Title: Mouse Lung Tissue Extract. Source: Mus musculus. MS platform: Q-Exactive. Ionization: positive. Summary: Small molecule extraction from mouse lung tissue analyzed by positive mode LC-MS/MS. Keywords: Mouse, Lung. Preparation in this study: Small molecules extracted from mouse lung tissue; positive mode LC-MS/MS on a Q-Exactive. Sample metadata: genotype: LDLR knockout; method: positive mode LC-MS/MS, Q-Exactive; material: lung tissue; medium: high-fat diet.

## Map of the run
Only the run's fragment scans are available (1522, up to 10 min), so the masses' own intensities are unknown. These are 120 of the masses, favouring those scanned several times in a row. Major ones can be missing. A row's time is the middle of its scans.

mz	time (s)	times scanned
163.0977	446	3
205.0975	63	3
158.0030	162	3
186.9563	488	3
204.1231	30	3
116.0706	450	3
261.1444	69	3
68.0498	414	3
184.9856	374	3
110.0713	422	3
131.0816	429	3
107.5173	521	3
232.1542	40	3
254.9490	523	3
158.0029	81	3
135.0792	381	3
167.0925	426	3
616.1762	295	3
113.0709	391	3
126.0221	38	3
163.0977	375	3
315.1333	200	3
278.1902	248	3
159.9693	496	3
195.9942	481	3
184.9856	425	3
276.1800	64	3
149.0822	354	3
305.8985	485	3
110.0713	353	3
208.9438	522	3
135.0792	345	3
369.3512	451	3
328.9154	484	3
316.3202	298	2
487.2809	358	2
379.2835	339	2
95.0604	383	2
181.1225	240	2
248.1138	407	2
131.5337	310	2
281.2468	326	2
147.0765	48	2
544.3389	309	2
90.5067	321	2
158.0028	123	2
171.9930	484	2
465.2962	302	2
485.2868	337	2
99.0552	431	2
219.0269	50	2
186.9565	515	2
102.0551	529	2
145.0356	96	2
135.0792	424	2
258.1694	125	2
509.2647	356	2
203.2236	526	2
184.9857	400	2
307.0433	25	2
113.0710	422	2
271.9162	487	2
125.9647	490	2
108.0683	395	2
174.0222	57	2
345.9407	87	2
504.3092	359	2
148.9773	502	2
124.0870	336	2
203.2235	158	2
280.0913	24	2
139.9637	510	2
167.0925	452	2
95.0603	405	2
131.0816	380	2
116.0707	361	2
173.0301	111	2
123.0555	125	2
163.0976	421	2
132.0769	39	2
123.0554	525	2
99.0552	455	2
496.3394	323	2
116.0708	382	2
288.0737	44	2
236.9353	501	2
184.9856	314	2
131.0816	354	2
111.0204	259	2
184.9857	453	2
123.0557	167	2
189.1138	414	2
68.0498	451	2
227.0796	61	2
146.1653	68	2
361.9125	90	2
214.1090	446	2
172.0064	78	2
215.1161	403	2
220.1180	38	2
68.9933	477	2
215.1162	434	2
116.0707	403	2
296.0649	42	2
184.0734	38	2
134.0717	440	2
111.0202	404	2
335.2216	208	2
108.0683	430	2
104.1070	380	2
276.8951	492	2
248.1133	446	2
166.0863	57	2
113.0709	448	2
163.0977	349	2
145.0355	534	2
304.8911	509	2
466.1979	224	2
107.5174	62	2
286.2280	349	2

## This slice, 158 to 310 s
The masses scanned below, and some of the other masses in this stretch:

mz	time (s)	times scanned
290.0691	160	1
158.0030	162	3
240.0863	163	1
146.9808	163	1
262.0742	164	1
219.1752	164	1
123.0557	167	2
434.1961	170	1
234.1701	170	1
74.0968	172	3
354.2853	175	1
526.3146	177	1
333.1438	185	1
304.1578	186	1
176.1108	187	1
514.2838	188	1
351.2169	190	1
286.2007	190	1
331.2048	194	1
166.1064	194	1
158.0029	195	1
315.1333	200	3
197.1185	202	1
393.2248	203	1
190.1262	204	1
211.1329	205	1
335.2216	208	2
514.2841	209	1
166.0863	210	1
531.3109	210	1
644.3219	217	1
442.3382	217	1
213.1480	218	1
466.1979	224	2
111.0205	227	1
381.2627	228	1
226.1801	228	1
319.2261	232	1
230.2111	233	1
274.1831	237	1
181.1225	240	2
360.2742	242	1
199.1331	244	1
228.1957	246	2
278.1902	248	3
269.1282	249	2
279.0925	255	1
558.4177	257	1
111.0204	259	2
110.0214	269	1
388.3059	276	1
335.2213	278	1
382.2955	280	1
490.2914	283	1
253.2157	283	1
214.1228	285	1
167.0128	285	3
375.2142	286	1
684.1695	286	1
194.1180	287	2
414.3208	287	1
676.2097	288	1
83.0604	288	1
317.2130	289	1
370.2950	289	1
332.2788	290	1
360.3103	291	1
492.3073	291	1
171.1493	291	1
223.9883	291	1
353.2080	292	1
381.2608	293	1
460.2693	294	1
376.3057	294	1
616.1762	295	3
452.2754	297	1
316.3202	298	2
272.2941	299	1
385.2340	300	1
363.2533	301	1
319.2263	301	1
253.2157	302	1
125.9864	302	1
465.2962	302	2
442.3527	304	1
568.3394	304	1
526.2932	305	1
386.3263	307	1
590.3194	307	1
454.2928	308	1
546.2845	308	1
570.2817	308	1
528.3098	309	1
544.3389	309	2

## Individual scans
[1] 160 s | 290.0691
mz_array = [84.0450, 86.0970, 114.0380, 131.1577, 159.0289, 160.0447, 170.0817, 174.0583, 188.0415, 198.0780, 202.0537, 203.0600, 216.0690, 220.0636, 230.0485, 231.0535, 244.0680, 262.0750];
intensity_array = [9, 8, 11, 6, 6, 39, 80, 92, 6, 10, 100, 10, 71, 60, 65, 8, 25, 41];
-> Losses from the precursor: CO to 262.0750, C2H4O2 to 230.0485, C2H2O3 to 216.0690, C6H8O6 to 114.0380. By mass alone: 86.0970 C5H12N+, 84.0450 C4H6NO+. Tentative formulas, best first: C11H16NO6S+ 0.44. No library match.

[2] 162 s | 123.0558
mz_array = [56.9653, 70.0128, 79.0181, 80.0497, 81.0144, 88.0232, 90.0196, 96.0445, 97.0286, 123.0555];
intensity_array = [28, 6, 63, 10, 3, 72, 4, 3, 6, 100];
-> Likely formula C6H6N2O ([M+H]+, ion C6H7N2O+).

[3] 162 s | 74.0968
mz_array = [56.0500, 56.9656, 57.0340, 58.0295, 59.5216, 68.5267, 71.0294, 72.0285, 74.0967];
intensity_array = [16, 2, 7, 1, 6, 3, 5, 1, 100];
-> Ion formula probably C4H12N+. A better scan would help confirm this.

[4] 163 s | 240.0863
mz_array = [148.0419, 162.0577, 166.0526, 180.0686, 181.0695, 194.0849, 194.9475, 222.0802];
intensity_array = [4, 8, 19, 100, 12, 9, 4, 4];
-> The ion is C11H14NO5+. A better scan would help confirm this. Some main peaks are unassigned, so the spectrum may be mixed.

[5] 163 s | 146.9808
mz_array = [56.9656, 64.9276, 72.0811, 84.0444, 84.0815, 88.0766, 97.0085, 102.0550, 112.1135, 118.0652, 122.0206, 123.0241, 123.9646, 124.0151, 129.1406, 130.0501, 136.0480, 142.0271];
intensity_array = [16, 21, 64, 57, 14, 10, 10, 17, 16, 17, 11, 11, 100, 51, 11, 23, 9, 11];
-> Formula: undetermined. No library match.

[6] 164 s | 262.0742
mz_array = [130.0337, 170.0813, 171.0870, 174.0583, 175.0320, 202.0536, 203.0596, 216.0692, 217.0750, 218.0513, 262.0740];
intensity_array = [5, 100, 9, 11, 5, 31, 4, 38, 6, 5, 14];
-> Ion formula probably C10H16NO5S+.
Peak formulas, by exact mass:
  262.0740 C10H16NO5S+ precursor
  216.0692 C9H14NO3S+ loss of CH2O2
  202.0536 C8H12NO3S+ loss of C2H4O2
  174.0583 C7H12NO2S+ loss of C3H4O3
  170.0813 C8H12NO3+ loss of C2H4O2S

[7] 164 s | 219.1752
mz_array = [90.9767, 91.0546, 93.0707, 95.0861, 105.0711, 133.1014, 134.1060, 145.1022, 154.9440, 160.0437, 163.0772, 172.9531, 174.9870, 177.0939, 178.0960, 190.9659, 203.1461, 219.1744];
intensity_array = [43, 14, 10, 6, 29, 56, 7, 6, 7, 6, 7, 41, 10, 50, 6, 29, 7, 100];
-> By mass alone: 145.1022 C11H13+, 133.1014 C10H13+, 95.0861 C7H11+, 93.0707 C7H9+, 91.0546 C7H7+. Commonly read as 91.0546 (benzyl or tropylium), though other structures fit. Formula: undetermined. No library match.

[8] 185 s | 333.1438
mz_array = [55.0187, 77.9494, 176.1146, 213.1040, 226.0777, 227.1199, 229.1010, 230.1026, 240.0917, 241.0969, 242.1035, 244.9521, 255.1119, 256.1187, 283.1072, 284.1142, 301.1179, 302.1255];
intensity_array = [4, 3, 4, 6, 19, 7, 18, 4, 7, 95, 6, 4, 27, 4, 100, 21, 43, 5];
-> Likely formula C17H20N2O5 ([M+H]+, ion C17H21N2O5+).
Peak formulas, by exact mass:
  301.1179 C16H17N2O4+ loss of CH4O
  284.1142 C16H16N2O3+•
  283.1072 C16H15N2O3+
  256.1187 C12H18NO5+ loss of C5H3N
  255.1119 C15H15N2O2+ loss of C2H6O3
  242.1035 C11H16NO5+ loss of C6H5N
  241.0969 C14H13N2O2+ loss of C3H8O3
  55.0187 C3H3O+

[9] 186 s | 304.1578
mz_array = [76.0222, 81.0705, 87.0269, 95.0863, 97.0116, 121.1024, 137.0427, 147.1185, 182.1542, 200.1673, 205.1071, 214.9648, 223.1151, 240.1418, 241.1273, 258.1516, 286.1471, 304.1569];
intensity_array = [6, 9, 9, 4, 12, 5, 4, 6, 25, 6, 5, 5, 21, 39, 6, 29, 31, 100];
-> Likely formula C14H25NO4S ([M+H]+, ion C14H26NO4S+).
Structure candidates for C14H25NO4S [M+H]+, most likely first:
  0.15 O=C(O)CCCCCCCCCC1NC(C(=O)O)CS1 (in silico)
  0.85 something else
Peak formulas, by exact mass:
  304.1569 C14H26NO4S+ precursor
  286.1471 C14H24NO3S+ loss of H2O
  258.1516 C13H24NO2S+ loss of CH2O2
  241.1273 C13H21O2S+ loss of CH5NO2
  240.1418 C13H22NOS+ loss of CH2O2 + H2O
  223.1151 C13H19OS+
  182.1542 C11H20NO+
  137.0427 C8H9S+
  97.0116 C5H5S+
  95.0863 C7H11+
  87.0269 C4H7S+
  81.0705 C6H9+
  76.0222 C2H6NS+

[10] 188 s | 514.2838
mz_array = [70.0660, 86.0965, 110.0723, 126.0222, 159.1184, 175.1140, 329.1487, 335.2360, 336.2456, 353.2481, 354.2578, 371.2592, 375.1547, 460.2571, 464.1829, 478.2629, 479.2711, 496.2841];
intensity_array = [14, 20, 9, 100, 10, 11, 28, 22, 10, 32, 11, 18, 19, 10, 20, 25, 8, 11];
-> Likely formula C26H43NO7S ([M+H]+, ion C26H44NO7S+). Likely class: Steroids and steroid derivatives.
Structure candidates for C26H43NO7S [M+H]+, most likely first:
  0.13 CC(CCC(=O)NCCS(=O)(=O)O)C1CCC2C3C(=O)C(O)C4CC(O)CCC4(C)C3CCC12C (in silico)
  0.87 something else
Peak formulas, by exact mass:
  478.2629 C26H40NO5S+ loss of 2 H2O
  353.2481 C24H33O2+
  336.2456 C24H32O+•
  335.2360 C24H31O+
  175.1140 C9H19OS+
  126.0222 C2H8NO3S+
  86.0965 C5H12N+
  70.0660 C4H8N+

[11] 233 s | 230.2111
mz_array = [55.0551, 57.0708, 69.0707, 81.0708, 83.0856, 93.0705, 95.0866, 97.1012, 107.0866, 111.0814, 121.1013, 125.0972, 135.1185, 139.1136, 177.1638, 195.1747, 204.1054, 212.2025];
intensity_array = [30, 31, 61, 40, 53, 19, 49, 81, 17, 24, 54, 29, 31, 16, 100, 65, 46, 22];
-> The ion is C13H28NO2+.
Peak formulas, by exact mass:
  195.1747 C13H23O+ loss of H2O + NH3
  177.1638 C13H21+ loss of 2 H2O + NH3
  125.0972 C8H13O+
  121.1013 C9H13+
  111.0814 C7H11O+
  107.0866 C8H11+
  97.1012 C7H13+
  95.0866 C7H11+
  93.0705 C7H9+
  83.0856 C6H11+
  81.0708 C6H9+
  69.0707 C5H9+
  57.0708 C4H9+
  55.0551 C4H7+

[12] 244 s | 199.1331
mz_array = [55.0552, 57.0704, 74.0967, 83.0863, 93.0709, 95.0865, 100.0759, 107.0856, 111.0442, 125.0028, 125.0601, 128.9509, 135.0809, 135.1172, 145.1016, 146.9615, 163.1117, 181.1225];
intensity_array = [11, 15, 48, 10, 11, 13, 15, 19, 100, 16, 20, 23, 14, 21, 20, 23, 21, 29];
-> Likely formula C11H18O3 ([M+H]+, ion C11H19O3+).
Peak formulas, by exact mass:
  181.1225 C11H17O2+ loss of H2O
  163.1117 C11H15O+ loss of 2 H2O
  145.1016 C11H13+ loss of 3 H2O
  135.1172 C10H15+ loss of CH2O2 + H2O
  135.0809 C9H11O+
  125.0601 C7H9O2+ loss of C4H10O
  111.0442 C6H7O2+ loss of C5H12O
  107.0856 C8H11+ loss of C3H8O3
  95.0865 C7H11+
  93.0709 C7H9+
  83.0863 C6H11+
  57.0704 C4H9+
  55.0552 C4H7+

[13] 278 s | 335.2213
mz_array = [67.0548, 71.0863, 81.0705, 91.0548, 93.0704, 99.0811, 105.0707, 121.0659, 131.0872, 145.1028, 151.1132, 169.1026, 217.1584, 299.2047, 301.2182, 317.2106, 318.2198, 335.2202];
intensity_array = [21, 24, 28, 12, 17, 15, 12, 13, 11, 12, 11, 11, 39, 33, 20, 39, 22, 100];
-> The ion is C20H31O4+.
Peak formulas, by exact mass:
  335.2202 C20H31O4+ precursor
  318.2198 C20H30O3+•
  317.2106 C20H29O3+ loss of H2O
  217.1584 C15H21O+
  121.0659 C8H9O+
  105.0707 C8H9+
  99.0811 C6H11O+
  93.0704 C7H9+
  91.0548 C7H7+
  81.0705 C6H9+
  71.0863 C5H11+
  67.0548 C5H7+

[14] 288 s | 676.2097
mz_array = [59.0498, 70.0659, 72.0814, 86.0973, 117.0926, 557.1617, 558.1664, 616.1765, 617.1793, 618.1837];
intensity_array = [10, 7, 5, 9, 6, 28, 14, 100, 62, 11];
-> By mass alone: 86.0973 C5H12N+, 70.0659 C4H8N+, 59.0498 C3H7O+. Formula: undetermined. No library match.

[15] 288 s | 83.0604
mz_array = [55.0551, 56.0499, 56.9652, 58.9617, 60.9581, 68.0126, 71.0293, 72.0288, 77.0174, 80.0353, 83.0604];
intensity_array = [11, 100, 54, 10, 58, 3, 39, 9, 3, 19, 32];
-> The ion is C4H7N2+. A better scan would help confirm this. Some main peaks are unassigned, so the spectrum may be mixed.

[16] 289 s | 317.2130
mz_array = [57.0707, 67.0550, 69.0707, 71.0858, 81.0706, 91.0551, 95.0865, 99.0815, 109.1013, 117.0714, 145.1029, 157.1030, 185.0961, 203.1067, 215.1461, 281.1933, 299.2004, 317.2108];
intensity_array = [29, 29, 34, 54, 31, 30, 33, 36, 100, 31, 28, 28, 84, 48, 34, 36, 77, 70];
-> Likely formula C20H28O3 ([M+H]+, ion C20H29O3+).
Peak formulas, by exact mass:
  317.2108 C20H29O3+ precursor
  299.2004 C20H27O2+ loss of H2O
  203.1067 C13H15O2+
  185.0961 C13H13O+
  109.1013 C8H13+
  99.0815 C6H11O+
  95.0865 C7H11+
  91.0551 C7H7+
  81.0706 C6H9+
  71.0858 C5H11+
  69.0707 C5H9+
  67.0550 C5H7+
  57.0707 C4H9+

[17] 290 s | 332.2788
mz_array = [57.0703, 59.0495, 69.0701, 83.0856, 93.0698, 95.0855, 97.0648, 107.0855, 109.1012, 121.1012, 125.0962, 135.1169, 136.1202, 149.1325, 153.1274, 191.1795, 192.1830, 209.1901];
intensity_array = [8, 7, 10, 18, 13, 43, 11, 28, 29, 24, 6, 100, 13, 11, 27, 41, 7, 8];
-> Likely formula C18H34O4 ([M+NH4]+, ion C18H38NO4+).
Structure candidates for C18H34O4 [M+NH4]+, most likely first:
  0.29 CC(C)CC(C)(C#CC(C)(CC(C)C)OCCO)OCCO
  0.71 something else
Peak formulas, by exact mass:
  153.1274 C10H17O+
  149.1325 C11H17+
  135.1169 C10H15+
  125.0962 C8H13O+
  121.1012 C9H13+
  109.1012 C8H13+
  107.0855 C8H11+
  97.0648 C6H9O+
  95.0855 C7H11+
  93.0698 C7H9+
  83.0856 C6H11+
  69.0701 C5H9+
  59.0495 C3H7O+
  57.0703 C4H9+

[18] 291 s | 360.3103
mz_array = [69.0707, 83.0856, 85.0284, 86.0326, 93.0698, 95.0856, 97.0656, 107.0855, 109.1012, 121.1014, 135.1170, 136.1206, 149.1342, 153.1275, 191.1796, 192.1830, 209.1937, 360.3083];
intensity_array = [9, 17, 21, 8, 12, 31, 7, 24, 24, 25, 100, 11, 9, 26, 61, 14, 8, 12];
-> Ion formula probably C20H42NO4+.
Structure candidates for C20H38O4 [M+NH4]+, most likely first:
  0.06 3-hexanoyloxytetradecanoic acid, CCCCCCCCCCCC(CC(=O)O)OC(=O)CCCCC
  0.04 8-hexanoyloxytetradecanoic acid, CCCCCCC(CCCCCCC(=O)O)OC(=O)CCCCC
  0.90 something else
Peak formulas, by exact mass:
  360.3083 C20H42NO4+ precursor
  191.1796 C14H23+
  153.1275 C10H17O+
  135.1170 C10H15+
  121.1014 C9H13+
  109.1012 C8H13+
  107.0855 C8H11+
  97.0656 C6H9O+
  95.0856 C7H11+
  93.0698 C7H9+
  85.0284 C4H5O2+
  83.0856 C6H11+
  69.0707 C5H9+

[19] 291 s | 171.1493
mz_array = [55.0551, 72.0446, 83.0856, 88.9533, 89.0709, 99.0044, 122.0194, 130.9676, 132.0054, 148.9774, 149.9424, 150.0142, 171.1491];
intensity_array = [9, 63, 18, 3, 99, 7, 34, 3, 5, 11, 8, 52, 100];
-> Tentatively 3-Cyclohexyl-1,1-dimethylurea, CN(C)C(=O)NC1CCCCC1 (C9H18N2O, [M+H]+).
Structure candidates for C9H18N2O [M+H]+, most likely first:
  0.61 3-Cyclohexyl-1,1-dimethylurea, CN(C)C(=O)NC1CCCCC1
  0.39 something else
Peak formulas, by exact mass:
  171.1491 C9H19N2O+ precursor
  89.0709 C3H9N2O+ loss of C6H10
  83.0856 C6H11+ loss of C3H8N2O
  72.0446 C3H6NO+ loss of C6H13N
  55.0551 C4H7+

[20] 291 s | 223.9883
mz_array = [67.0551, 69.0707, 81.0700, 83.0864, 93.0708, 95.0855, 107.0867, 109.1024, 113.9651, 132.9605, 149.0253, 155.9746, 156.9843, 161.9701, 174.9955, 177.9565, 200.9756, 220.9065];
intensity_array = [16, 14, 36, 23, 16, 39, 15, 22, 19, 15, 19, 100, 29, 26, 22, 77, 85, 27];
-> Likely inorganic or metal-containing ion.

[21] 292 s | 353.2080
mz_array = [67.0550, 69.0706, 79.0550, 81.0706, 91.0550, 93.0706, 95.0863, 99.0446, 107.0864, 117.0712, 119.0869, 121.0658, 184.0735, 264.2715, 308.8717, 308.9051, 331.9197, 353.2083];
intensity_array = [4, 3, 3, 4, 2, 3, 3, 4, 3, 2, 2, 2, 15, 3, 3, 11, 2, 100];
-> Comes out with scan 17, and together they fit one molecule, C18H34O4, as [M+NH4]+ there and [M+K]+ here. Without that clue: By mass alone: 121.0658 C8H9O+, 107.0864 C8H11+, 99.0446 C5H7O2+, 95.0863 C7H11+, 93.0706 C7H9+, 91.0550 C7H7+, 81.0706 C6H9+, 79.0550 C6H7+, 69.0706 C5H9+, 67.0550 C5H7+. Formula: undetermined. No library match.

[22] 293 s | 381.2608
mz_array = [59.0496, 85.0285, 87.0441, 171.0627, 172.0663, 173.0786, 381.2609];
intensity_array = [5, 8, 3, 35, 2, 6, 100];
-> Ion formula probably C22H37O5+. A better scan would help confirm this.

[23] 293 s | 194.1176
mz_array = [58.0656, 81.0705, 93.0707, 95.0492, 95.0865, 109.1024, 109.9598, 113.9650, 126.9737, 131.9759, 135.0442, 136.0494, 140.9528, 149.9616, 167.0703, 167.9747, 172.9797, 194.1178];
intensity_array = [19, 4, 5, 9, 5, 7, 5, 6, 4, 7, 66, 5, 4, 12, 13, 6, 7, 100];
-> Likely formula C11H15NO2 ([M+H]+, ion C11H16NO2+).
Peak formulas, by exact mass:
  194.1178 C11H16NO2+ precursor
  135.0442 C8H7O2+ loss of C3H9N
  95.0865 C7H11+ loss of C4H5NO2
  95.0492 C6H7O+ loss of C5H9NO
  93.0707 C7H9+
  81.0705 C6H9+
  58.0656 C3H8N+

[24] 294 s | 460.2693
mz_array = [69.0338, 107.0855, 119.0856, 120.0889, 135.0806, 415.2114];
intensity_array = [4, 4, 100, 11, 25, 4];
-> By mass alone: 119.0856 C9H11+. Formula: undetermined. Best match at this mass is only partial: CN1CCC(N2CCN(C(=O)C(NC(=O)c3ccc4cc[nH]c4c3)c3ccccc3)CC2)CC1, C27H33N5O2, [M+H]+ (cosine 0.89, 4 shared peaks).

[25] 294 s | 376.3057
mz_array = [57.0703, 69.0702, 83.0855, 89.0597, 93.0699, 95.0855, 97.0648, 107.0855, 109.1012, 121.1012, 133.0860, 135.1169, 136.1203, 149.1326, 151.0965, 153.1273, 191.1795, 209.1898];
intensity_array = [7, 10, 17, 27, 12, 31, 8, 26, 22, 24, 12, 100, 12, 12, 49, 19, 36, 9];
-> Likely formula C20H38O5 ([M+NH4]+, ion C20H42NO5+).
Peak formulas, by exact mass:
  191.1795 C14H23+
  153.1273 C10H17O+
  151.0965 C6H15O4+
  149.1326 C11H17+
  135.1169 C10H15+
  121.1012 C9H13+
  109.1012 C8H13+
  107.0855 C8H11+
  97.0648 C6H9O+
  95.0855 C7H11+
  93.0699 C7H9+
  83.0855 C6H11+
  69.0702 C5H9+
  57.0703 C4H9+

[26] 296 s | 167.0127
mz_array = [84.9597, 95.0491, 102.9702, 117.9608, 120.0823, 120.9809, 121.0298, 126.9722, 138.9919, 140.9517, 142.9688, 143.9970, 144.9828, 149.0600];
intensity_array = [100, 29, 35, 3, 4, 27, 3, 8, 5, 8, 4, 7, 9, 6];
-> Likely inorganic or metal-containing ion.

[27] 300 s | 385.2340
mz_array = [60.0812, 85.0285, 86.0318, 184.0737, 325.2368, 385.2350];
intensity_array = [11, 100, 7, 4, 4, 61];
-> Ion formula probably C22H34NaO4+. This ion alone may not settle the call.
Peak formulas, by exact mass:
  385.2350 C22H34NaO4+ precursor
  85.0285 C4H5O2+

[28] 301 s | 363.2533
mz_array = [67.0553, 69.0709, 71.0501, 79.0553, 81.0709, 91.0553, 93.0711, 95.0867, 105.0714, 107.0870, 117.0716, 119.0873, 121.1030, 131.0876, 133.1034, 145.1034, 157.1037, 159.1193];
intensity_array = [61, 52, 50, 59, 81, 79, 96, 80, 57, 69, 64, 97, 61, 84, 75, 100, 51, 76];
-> The ion is C22H35O4+. A better scan would help confirm this. Some main peaks are unassigned, so the spectrum may be mixed.

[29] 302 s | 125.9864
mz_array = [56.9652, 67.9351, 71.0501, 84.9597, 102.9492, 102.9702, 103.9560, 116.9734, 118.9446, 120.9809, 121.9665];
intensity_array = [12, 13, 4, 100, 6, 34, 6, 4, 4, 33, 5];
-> Reads as calcium adduct ion (CaC3H4NO2+).

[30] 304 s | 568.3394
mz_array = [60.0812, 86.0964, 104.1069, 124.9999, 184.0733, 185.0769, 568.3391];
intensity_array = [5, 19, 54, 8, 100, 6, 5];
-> Lipid: LPC 22:6 (C30H50NO7P, [M+H]+).
Peak formulas, by exact mass:
  568.3391 C30H51NO7P+ precursor
  184.0733 C5H15NO4P+
  124.9999 C2H6O4P+
  104.1069 C5H14NO+
  86.0964 C5H12N+
  60.0812 C3H10N+

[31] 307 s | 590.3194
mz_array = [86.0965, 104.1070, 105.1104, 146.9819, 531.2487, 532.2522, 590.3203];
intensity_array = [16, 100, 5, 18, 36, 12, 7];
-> Comes out with scan 30, and the two masses fit one molecule, C30H50NO7P, as [M+H]+ there and [M+Na]+ here. A weak lead: LPC 22:6, C30H50NO7P, [M+Na]+.
Peak formulas, by exact mass:
  590.3203 C30H50NNaO7P+ precursor
  531.2487 C27H41NaO7P+ loss of C3H9N
  146.9819 C2H5NaO4P+
  104.1070 C5H14NO+
  86.0965 C5H12N+

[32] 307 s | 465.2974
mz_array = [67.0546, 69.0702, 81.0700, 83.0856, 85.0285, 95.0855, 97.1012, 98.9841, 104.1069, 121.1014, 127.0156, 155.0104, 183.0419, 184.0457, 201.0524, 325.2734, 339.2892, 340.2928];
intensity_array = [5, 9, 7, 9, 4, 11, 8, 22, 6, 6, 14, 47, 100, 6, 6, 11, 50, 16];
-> Tentatively CCCCCCCCC=CCCCCCCCC(=O)OCC(O)COP(=O)(O)OCC or a related isomer (C23H45O7P, [M+H]+).
Structure candidates for C23H45O7P [M+H]+, most likely first:
  0.46 CCCCCCCCC=CCCCCCCCC(=O)OCC(O)COP(=O)(O)OCC
  0.10 CCCCCCCCC=CCCCCCCCC(=O)OCC(O)COP(=O)(OC)OC
  0.44 something else
Peak formulas, by exact mass:
  339.2892 C21H39O3+
  325.2734 C20H37O3+
  201.0524 C5H14O6P+
  183.0419 C5H12O5P+
  155.0104 C3H8O5P+
  127.0156 C2H8O4P+
  121.1014 C9H13+
  98.9841 H4O4P+
  97.1012 C7H13+
  95.0855 C7H11+
  85.0285 C4H5O2+
  83.0856 C6H11+
  81.0700 C6H9+
  69.0702 C5H9+
  67.0546 C5H7+

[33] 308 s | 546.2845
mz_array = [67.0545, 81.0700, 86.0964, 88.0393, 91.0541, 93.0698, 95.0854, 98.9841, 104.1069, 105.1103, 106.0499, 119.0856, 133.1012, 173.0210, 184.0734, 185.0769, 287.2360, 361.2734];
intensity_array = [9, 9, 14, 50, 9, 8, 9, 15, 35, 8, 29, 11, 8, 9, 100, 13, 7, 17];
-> A weak lead: LPS 20:4, C26H44NO9P, [M+H]+.
Peak formulas, by exact mass:
  361.2734 C23H37O3+
  287.2360 C20H31O+
  184.0734 C5H15NO4P+
  173.0210 C3H10O6P+
  133.1012 C10H13+
  119.0856 C9H11+
  106.0499 C3H8NO3+
  104.1069 C5H14NO+
  98.9841 H4O4P+
  95.0854 C7H11+
  93.0698 C7H9+
  91.0541 C7H7+
  88.0393 C3H6NO2+
  86.0964 C5H12N+
  81.0700 C6H9+
  67.0545 C5H7+

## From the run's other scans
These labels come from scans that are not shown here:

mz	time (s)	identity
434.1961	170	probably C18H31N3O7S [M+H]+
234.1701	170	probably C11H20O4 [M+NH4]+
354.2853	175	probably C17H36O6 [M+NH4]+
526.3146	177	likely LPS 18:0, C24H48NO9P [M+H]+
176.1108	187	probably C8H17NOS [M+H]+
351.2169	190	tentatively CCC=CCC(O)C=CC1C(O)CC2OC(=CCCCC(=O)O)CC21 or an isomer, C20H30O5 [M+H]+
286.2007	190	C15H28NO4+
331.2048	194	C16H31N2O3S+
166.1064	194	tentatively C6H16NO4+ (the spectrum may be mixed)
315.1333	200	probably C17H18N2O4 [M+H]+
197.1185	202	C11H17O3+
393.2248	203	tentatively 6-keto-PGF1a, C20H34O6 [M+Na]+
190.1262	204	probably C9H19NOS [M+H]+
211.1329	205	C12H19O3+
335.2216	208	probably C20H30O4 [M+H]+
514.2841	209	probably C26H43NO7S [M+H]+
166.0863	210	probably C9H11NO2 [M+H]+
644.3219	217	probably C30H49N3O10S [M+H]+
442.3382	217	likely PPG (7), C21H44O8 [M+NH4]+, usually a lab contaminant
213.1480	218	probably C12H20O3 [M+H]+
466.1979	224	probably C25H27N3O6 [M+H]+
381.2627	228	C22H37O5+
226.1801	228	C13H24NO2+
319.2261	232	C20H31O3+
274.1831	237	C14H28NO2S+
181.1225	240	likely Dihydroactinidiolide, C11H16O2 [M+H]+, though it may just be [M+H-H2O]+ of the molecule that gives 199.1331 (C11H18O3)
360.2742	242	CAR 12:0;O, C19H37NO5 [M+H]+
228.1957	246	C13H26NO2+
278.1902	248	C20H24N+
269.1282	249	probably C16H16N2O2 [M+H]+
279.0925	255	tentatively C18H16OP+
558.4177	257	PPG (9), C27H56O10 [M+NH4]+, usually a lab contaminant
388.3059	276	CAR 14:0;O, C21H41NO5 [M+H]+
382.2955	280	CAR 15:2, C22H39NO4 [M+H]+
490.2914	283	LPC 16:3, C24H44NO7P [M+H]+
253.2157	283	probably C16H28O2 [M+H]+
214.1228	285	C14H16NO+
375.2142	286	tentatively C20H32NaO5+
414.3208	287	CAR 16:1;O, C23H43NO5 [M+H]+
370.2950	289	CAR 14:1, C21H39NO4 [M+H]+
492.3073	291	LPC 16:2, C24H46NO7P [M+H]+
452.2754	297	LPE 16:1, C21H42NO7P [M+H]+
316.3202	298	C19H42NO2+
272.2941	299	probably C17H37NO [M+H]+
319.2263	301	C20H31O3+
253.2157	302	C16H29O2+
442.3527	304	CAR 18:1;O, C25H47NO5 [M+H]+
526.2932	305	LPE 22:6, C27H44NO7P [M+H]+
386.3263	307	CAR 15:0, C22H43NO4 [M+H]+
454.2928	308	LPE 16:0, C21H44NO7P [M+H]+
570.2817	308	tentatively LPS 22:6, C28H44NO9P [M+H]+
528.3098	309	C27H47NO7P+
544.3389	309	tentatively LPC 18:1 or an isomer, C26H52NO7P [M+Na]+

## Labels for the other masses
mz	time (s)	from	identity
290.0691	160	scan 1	unassigned
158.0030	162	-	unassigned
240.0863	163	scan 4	probably C11H14NO5+ (the spectrum may be mixed)
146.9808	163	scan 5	unassigned
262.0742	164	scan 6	tentatively C10H16NO5S+
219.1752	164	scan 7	unassigned
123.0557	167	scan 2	probably C6H6N2O [M+H]+
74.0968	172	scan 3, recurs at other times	tentatively C4H12N+ (perhaps background, or a peak's tail)
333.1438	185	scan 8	probably C17H20N2O5 [M+H]+
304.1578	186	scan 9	probably C14H25NO4S [M+H]+
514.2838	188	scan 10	probably C26H43NO7S [M+H]+
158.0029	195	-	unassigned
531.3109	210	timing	probably [M+NH4]+ of the molecule that gives 514.2841 (C26H43NO7S)
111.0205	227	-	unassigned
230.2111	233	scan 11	C13H28NO2+
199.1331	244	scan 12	probably C11H18O3 [M+H]+
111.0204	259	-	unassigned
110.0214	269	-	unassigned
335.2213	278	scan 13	C20H31O4+
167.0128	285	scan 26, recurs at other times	probably an inorganic or metal-containing ion (perhaps background, or a peak's tail)
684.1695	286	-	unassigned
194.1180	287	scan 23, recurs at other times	probably C11H15NO2 [M+H]+ (perhaps background, or a peak's tail)
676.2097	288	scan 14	unassigned
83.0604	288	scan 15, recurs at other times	probably C4H7N2+ (the spectrum may be mixed) (perhaps background, or a peak's tail)
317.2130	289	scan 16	probably C20H28O3 [M+H]+
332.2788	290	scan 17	probably C18H34O4 [M+NH4]+
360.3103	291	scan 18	tentatively C20H42NO4+
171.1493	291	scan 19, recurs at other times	tentatively 3-Cyclohexyl-1,1-dimethylurea, C9H18N2O [M+H]+ (perhaps background, or a peak's tail)
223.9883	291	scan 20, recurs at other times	probably an inorganic or metal-containing ion (perhaps background, or a peak's tail)
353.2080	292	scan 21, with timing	probably [M+K]+ of the molecule that gives 332.2788 (C18H34O4)
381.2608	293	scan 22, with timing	tentatively C22H37O5+, though it may just be [M+Na]+ of the molecule that gives 376.3057 (C20H38O5)
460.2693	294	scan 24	unassigned
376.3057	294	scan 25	probably C20H38O5 [M+NH4]+
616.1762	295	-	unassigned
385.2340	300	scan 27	tentatively C22H34NaO4+
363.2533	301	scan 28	probably C22H35O4+ (the spectrum may be mixed)
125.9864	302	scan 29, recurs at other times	probably a calcium adduct ion (perhaps background, or a peak's tail)
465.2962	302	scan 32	tentatively CCCCCCCCC=CCCCCCCCC(=O)OCC(O)COP(=O)(O)OCC or an isomer, C23H45O7P [M+H]+
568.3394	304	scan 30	LPC 22:6, C30H50NO7P [M+H]+
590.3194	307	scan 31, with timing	probably [M+Na]+ of the molecule that gives 568.3394 (LPC 22:6)
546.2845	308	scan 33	tentatively LPS 20:4, C26H44NO9P [M+H]+

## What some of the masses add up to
- At 209 s, 2 masses probably come from one molecule, C26H43NO7S: 514.2841 [M+H]+ and 531.3109 [M+NH4]+.
- At 290 s, 2 masses probably come from one molecule, C18H34O4: 332.2788 [M+NH4]+ and 353.2080 [M+K]+.
- At 304 s, 2 masses probably come from one molecule, LPC 22:6 (C30H50NO7P): 568.3394 [M+H]+ and 590.3194 [M+Na]+.